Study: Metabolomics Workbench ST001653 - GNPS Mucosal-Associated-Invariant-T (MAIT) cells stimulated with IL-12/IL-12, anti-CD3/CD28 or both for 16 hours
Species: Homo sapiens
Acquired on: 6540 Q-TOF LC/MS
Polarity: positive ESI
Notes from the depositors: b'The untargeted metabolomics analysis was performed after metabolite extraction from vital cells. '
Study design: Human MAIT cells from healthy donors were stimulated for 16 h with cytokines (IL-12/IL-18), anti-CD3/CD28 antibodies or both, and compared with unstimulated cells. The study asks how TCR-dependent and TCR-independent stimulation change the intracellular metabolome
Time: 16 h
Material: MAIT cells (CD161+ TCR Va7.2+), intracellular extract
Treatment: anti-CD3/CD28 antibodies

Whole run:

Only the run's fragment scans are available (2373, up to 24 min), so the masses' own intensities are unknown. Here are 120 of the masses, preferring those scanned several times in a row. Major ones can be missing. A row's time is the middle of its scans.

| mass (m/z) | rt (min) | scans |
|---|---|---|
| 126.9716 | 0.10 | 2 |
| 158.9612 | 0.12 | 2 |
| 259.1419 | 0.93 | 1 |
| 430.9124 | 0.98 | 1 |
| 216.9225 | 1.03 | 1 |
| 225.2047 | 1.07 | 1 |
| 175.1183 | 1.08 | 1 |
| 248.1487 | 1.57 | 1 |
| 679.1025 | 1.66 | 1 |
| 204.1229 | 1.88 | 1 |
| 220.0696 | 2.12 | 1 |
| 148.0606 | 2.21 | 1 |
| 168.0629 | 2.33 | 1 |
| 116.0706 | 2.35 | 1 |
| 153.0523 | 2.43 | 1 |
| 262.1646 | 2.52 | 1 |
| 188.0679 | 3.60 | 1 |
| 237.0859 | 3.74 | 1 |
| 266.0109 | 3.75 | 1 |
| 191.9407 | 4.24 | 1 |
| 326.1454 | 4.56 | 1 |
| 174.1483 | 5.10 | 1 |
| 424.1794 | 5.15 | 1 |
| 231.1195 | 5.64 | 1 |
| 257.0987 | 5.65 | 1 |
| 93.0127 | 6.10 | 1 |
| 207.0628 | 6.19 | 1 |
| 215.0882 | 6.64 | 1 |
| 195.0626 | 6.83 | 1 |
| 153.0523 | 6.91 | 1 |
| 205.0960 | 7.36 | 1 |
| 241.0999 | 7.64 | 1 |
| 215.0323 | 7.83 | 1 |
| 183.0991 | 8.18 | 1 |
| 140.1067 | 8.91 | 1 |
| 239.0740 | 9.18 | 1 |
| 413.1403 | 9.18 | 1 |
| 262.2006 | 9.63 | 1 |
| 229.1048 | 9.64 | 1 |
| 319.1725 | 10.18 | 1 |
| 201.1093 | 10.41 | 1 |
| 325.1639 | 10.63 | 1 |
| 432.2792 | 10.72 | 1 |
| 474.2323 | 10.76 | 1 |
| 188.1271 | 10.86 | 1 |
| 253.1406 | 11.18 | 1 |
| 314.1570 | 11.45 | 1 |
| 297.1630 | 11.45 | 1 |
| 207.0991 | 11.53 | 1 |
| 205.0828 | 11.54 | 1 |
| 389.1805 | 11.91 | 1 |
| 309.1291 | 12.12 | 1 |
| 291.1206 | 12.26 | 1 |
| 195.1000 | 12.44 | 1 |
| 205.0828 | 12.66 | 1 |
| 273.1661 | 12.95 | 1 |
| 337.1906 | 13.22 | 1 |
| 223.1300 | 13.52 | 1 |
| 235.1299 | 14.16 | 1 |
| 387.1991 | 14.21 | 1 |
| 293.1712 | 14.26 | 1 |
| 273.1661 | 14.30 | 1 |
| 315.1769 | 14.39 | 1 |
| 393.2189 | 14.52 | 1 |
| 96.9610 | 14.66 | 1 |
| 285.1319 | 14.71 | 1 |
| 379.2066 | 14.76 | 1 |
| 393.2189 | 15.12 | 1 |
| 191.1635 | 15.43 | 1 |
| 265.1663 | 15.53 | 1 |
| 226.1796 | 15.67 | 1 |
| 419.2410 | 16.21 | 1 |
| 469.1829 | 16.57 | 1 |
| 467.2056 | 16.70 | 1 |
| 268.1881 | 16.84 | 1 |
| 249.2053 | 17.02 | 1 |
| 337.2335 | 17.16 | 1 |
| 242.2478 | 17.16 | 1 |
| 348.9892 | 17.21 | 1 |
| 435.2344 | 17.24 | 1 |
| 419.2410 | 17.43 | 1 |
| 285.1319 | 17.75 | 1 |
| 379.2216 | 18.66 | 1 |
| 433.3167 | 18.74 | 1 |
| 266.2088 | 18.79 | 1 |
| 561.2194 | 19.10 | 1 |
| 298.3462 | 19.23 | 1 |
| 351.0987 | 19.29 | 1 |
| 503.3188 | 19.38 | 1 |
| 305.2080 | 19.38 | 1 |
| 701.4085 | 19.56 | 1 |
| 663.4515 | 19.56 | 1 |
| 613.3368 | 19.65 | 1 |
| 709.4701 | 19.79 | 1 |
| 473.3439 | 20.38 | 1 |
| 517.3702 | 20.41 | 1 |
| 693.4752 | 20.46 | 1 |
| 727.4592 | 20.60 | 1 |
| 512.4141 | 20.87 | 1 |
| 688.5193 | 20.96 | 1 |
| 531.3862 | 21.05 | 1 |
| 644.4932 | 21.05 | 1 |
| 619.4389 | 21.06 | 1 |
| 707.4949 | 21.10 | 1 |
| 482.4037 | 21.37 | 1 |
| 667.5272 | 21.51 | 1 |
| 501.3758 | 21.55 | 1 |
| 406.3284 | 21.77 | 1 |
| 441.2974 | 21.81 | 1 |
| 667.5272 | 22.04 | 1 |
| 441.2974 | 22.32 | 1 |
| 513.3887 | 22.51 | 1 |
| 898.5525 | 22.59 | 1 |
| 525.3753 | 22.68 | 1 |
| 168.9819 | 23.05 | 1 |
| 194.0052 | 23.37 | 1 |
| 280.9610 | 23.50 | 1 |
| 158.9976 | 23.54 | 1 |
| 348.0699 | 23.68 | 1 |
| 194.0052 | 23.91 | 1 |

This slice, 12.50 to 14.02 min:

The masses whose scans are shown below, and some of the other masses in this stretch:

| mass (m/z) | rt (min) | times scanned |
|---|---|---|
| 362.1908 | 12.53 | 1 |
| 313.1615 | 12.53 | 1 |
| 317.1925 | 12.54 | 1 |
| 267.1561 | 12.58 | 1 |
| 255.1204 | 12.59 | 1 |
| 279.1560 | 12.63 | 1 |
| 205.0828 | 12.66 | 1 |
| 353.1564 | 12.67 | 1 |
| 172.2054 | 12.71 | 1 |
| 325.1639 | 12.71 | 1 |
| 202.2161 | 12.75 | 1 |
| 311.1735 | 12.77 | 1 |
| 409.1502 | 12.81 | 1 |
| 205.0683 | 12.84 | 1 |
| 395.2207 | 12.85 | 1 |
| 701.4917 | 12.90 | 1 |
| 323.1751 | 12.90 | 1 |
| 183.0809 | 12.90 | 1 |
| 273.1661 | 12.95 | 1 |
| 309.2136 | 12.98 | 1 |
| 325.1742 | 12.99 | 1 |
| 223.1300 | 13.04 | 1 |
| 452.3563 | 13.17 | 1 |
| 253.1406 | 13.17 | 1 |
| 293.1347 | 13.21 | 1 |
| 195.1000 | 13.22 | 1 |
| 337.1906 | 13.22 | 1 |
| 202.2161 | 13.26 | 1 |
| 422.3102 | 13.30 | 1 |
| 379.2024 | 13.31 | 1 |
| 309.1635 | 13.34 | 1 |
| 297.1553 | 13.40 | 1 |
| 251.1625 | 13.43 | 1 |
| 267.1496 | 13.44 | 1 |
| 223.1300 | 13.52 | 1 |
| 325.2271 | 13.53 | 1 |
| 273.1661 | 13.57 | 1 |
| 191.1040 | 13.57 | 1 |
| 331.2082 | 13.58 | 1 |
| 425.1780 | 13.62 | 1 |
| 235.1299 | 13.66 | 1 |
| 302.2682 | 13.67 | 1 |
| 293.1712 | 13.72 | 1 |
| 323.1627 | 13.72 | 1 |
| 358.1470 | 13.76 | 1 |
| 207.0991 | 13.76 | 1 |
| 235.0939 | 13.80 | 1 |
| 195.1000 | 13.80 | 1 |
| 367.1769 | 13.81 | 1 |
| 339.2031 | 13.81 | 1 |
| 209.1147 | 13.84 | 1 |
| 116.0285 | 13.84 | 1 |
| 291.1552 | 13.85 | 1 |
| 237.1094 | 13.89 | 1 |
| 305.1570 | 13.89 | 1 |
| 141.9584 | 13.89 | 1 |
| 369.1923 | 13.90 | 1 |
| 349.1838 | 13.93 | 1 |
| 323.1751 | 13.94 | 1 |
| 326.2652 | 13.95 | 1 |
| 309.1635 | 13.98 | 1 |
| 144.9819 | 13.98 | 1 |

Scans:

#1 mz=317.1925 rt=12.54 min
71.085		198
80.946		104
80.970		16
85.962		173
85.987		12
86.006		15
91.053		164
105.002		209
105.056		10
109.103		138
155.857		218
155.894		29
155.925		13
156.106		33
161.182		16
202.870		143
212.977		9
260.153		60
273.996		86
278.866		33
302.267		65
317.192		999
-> Low-mass fragments fit 91.053 C7H7+, 71.085 C5H11+.

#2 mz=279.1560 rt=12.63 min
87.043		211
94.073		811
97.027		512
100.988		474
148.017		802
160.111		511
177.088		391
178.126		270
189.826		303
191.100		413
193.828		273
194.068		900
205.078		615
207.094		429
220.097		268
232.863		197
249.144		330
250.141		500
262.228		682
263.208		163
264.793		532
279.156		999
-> Low-mass fragments fit 160.111 C11H14N+, 87.043 C4H7O2+.

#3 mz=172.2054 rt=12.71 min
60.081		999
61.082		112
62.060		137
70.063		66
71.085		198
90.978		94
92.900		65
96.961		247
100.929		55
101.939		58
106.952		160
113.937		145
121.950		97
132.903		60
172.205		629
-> Ion C11H26N+, likely [M+H]+ of C11H25N; structure open. Class: Organonitrogen compounds. A better scan would help confirm this.
Chance of each structure:
- Iproheptine, CC(C)CCCC(C)NC(C)C as [M+H]+: 40%
- octyltrimethylammonium ion, CCCCCCCC[N+](C)(C)C as [M]+: 5%
- none of these: 55%
Peaks:
- 172.205 = C11H26N+ precursor
- 71.085 = C5H11+
- 60.081 = C3H10N+

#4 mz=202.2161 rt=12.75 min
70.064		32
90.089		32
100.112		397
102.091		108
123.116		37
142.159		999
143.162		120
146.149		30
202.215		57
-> Ion C12H28NO+, likely [M+H]+ of C12H27NO; structure open.
Chance of each structure for C12H27NO [M+H]+:
- 4-(dibutylamino)butan-2-ol, CCCCN(CCCC)CCC(C)O (in silico): 11%
- none of these: 89%
Peaks:
- 202.215 = C12H28NO+ precursor
- 142.159 = C9H20N+ (C3H8O lost)
- 102.091 = C5H12NO+
- 100.112 = C6H14N+

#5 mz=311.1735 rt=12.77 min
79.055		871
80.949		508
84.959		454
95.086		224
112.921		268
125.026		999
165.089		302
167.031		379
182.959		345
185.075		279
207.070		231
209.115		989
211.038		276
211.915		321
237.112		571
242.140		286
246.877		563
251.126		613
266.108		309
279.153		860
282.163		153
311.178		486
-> Low-mass fragments fit 95.086 C7H11+.

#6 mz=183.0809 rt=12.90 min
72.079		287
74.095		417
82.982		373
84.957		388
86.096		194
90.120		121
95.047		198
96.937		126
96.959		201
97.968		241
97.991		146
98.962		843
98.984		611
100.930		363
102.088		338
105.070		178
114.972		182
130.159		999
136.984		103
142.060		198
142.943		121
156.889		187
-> Low-mass fragments fit 105.070 C8H9+, 86.096 C5H12N+.

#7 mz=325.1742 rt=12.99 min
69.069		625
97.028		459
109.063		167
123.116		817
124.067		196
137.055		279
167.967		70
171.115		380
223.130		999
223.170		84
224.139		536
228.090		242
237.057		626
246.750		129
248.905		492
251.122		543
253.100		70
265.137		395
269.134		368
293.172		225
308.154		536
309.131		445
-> Low-mass fragments fit 123.116 C9H15+, 69.069 C5H9+.

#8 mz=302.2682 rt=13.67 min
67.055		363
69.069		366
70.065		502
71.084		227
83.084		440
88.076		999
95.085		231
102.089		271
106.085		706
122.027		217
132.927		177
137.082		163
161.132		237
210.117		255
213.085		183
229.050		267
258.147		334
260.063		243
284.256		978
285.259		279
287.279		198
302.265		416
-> The ion is C17H36NO3+.

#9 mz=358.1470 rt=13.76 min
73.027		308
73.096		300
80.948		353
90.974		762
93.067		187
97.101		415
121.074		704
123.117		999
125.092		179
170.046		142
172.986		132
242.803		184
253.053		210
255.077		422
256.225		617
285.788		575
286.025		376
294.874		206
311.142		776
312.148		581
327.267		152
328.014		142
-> Low-mass fragments fit 123.117 C9H15+, 97.101 C7H13+, 73.027 C3H5O2+.

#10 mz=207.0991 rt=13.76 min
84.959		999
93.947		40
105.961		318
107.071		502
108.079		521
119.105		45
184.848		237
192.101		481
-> Best ion formula, uncertain: C10H16NaO3+. This ion alone may not settle the call. Some main peaks are unassigned, so the spectrum may be mixed.

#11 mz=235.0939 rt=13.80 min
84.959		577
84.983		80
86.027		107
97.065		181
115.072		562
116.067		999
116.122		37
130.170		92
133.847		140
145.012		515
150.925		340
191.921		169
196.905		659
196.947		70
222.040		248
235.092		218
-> Best ion formula, uncertain: C11H16NaO4+. This ion alone may not settle the call. Some main peaks are unassigned, so the spectrum may be mixed.

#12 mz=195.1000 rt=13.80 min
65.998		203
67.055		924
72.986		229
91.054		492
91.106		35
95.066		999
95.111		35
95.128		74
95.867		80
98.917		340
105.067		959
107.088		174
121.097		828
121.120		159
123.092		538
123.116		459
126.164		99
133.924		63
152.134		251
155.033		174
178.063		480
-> Best ion formula, uncertain: C11H15O3+. A better scan would help confirm this. Some main peaks are unassigned, so the spectrum may be mixed.

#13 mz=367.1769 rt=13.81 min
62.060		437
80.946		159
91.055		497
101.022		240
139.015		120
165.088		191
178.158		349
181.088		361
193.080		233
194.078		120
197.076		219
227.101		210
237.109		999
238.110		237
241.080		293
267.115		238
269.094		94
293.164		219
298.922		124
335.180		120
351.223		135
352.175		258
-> Low-mass fragments fit 101.022 C4H5O3+, 62.060 C2H8NO+.

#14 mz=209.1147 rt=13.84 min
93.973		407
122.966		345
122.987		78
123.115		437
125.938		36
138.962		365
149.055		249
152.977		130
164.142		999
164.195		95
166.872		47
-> Losses from the precursor: C3H2O3 to 123.115.

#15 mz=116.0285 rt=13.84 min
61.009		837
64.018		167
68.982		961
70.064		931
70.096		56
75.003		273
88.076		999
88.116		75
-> No annotation.

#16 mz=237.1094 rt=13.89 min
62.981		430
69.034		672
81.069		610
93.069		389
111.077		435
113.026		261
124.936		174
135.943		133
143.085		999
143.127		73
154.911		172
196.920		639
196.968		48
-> Best ion formula, uncertain: C11H18NaO4+. A better scan would help confirm this.
Peaks:
- 143.085 = C11H11+
- 111.077 = C5H12NaO+
- 93.069 = C7H9+
- 69.034 = C4H5O+

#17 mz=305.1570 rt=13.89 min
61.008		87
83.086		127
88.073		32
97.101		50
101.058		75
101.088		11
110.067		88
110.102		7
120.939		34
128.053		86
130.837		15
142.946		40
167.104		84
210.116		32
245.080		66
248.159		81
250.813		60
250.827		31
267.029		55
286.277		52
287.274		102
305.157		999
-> Low-mass fragments fit 97.101 C7H13+, 83.086 C6H11+.

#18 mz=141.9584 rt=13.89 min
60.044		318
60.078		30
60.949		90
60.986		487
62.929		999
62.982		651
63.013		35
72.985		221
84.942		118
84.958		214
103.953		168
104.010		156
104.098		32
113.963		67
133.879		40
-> Likely inorganic or metal-containing ion.

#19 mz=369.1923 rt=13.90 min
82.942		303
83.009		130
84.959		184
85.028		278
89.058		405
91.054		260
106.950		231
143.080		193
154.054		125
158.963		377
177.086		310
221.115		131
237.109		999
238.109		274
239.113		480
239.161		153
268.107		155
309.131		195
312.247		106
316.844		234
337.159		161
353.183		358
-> Low-mass fragments fit 91.054 C7H7+, 85.028 C4H5O2+.

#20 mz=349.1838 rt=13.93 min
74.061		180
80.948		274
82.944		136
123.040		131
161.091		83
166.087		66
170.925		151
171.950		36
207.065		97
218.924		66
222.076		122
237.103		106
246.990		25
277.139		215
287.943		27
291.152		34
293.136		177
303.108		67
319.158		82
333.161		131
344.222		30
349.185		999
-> Low-mass fragments fit 166.087 C9H12NO2+, 74.061 C3H8NO+.

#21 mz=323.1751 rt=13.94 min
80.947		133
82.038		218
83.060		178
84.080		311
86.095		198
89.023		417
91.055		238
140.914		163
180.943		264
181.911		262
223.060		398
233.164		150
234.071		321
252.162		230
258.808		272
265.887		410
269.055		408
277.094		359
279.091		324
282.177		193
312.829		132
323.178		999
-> Low-mass fragments fit 91.055 C7H7+, 89.023 C3H5O3+, 84.080 C5H10N+, 83.060 C4H7N2+.

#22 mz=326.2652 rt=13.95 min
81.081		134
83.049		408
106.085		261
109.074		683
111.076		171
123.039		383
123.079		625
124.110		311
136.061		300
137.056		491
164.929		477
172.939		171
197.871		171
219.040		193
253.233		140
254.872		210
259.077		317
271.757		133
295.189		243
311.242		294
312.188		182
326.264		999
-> Low-mass fragments fit 106.085 C4H12NO2+.

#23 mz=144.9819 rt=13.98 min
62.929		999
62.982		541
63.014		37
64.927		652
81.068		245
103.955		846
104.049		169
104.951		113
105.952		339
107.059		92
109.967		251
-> Likely inorganic or metal-containing ion.

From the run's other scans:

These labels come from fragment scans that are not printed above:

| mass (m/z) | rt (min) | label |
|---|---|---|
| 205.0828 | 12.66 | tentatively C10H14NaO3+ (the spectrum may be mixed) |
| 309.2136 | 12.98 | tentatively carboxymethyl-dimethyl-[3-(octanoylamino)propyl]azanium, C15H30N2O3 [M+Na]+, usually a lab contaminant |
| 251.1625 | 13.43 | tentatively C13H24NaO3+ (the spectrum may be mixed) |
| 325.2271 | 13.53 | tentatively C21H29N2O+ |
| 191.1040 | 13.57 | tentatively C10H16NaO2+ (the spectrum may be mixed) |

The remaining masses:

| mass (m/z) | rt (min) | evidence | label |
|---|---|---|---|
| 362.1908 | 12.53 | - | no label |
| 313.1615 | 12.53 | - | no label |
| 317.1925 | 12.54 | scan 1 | no label |
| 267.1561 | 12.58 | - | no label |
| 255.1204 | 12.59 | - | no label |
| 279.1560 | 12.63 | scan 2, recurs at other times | no label (perhaps background, or a peak's tail) |
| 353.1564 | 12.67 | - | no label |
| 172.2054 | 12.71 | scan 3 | probably C11H25N [M+H]+ |
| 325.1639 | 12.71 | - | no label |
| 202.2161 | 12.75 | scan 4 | probably C12H27NO [M+H]+ |
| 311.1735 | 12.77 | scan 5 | no label |
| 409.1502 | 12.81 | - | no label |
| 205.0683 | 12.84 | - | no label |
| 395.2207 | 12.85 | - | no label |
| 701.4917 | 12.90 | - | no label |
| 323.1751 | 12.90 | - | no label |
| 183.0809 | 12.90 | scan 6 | no label |
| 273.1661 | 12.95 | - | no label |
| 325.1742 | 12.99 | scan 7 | no label |
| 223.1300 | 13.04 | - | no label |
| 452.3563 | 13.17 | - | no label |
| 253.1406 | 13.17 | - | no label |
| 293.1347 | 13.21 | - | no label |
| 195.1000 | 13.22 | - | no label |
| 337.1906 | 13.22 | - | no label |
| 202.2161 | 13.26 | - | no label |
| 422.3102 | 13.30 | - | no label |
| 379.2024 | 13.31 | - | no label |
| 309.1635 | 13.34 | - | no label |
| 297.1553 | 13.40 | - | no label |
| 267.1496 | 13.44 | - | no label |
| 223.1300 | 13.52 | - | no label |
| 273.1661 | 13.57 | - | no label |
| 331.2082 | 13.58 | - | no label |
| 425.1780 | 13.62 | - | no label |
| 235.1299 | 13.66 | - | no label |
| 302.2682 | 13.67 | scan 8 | probably C17H36NO3+ |
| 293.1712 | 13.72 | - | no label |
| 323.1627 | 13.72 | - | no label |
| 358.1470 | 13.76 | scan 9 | no label |
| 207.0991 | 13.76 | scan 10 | tentatively C10H16NaO3+ (the spectrum may be mixed) |
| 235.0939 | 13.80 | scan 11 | tentatively C11H16NaO4+ (the spectrum may be mixed) |
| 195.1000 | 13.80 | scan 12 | tentatively C11H15O3+ (the spectrum may be mixed) |
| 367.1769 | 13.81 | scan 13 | no label |
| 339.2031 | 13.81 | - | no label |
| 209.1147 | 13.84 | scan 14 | no label |
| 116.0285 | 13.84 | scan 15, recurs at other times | no label (perhaps background, or a peak's tail) |
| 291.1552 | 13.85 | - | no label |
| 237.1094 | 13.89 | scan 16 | tentatively C11H18NaO4+ |
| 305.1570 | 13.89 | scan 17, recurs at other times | no label (perhaps background, or a peak's tail) |
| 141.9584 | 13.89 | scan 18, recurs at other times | probably an inorganic or metal-containing ion (perhaps background, or a peak's tail) |
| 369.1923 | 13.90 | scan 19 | no label |
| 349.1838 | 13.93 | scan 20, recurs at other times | no label (perhaps background, or a peak's tail) |
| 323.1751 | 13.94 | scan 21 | no label |
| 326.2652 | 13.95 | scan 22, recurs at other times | no label (perhaps background, or a peak's tail) |
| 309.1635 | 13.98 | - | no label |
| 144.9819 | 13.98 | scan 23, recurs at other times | probably an inorganic or metal-containing ion (perhaps background, or a peak's tail) |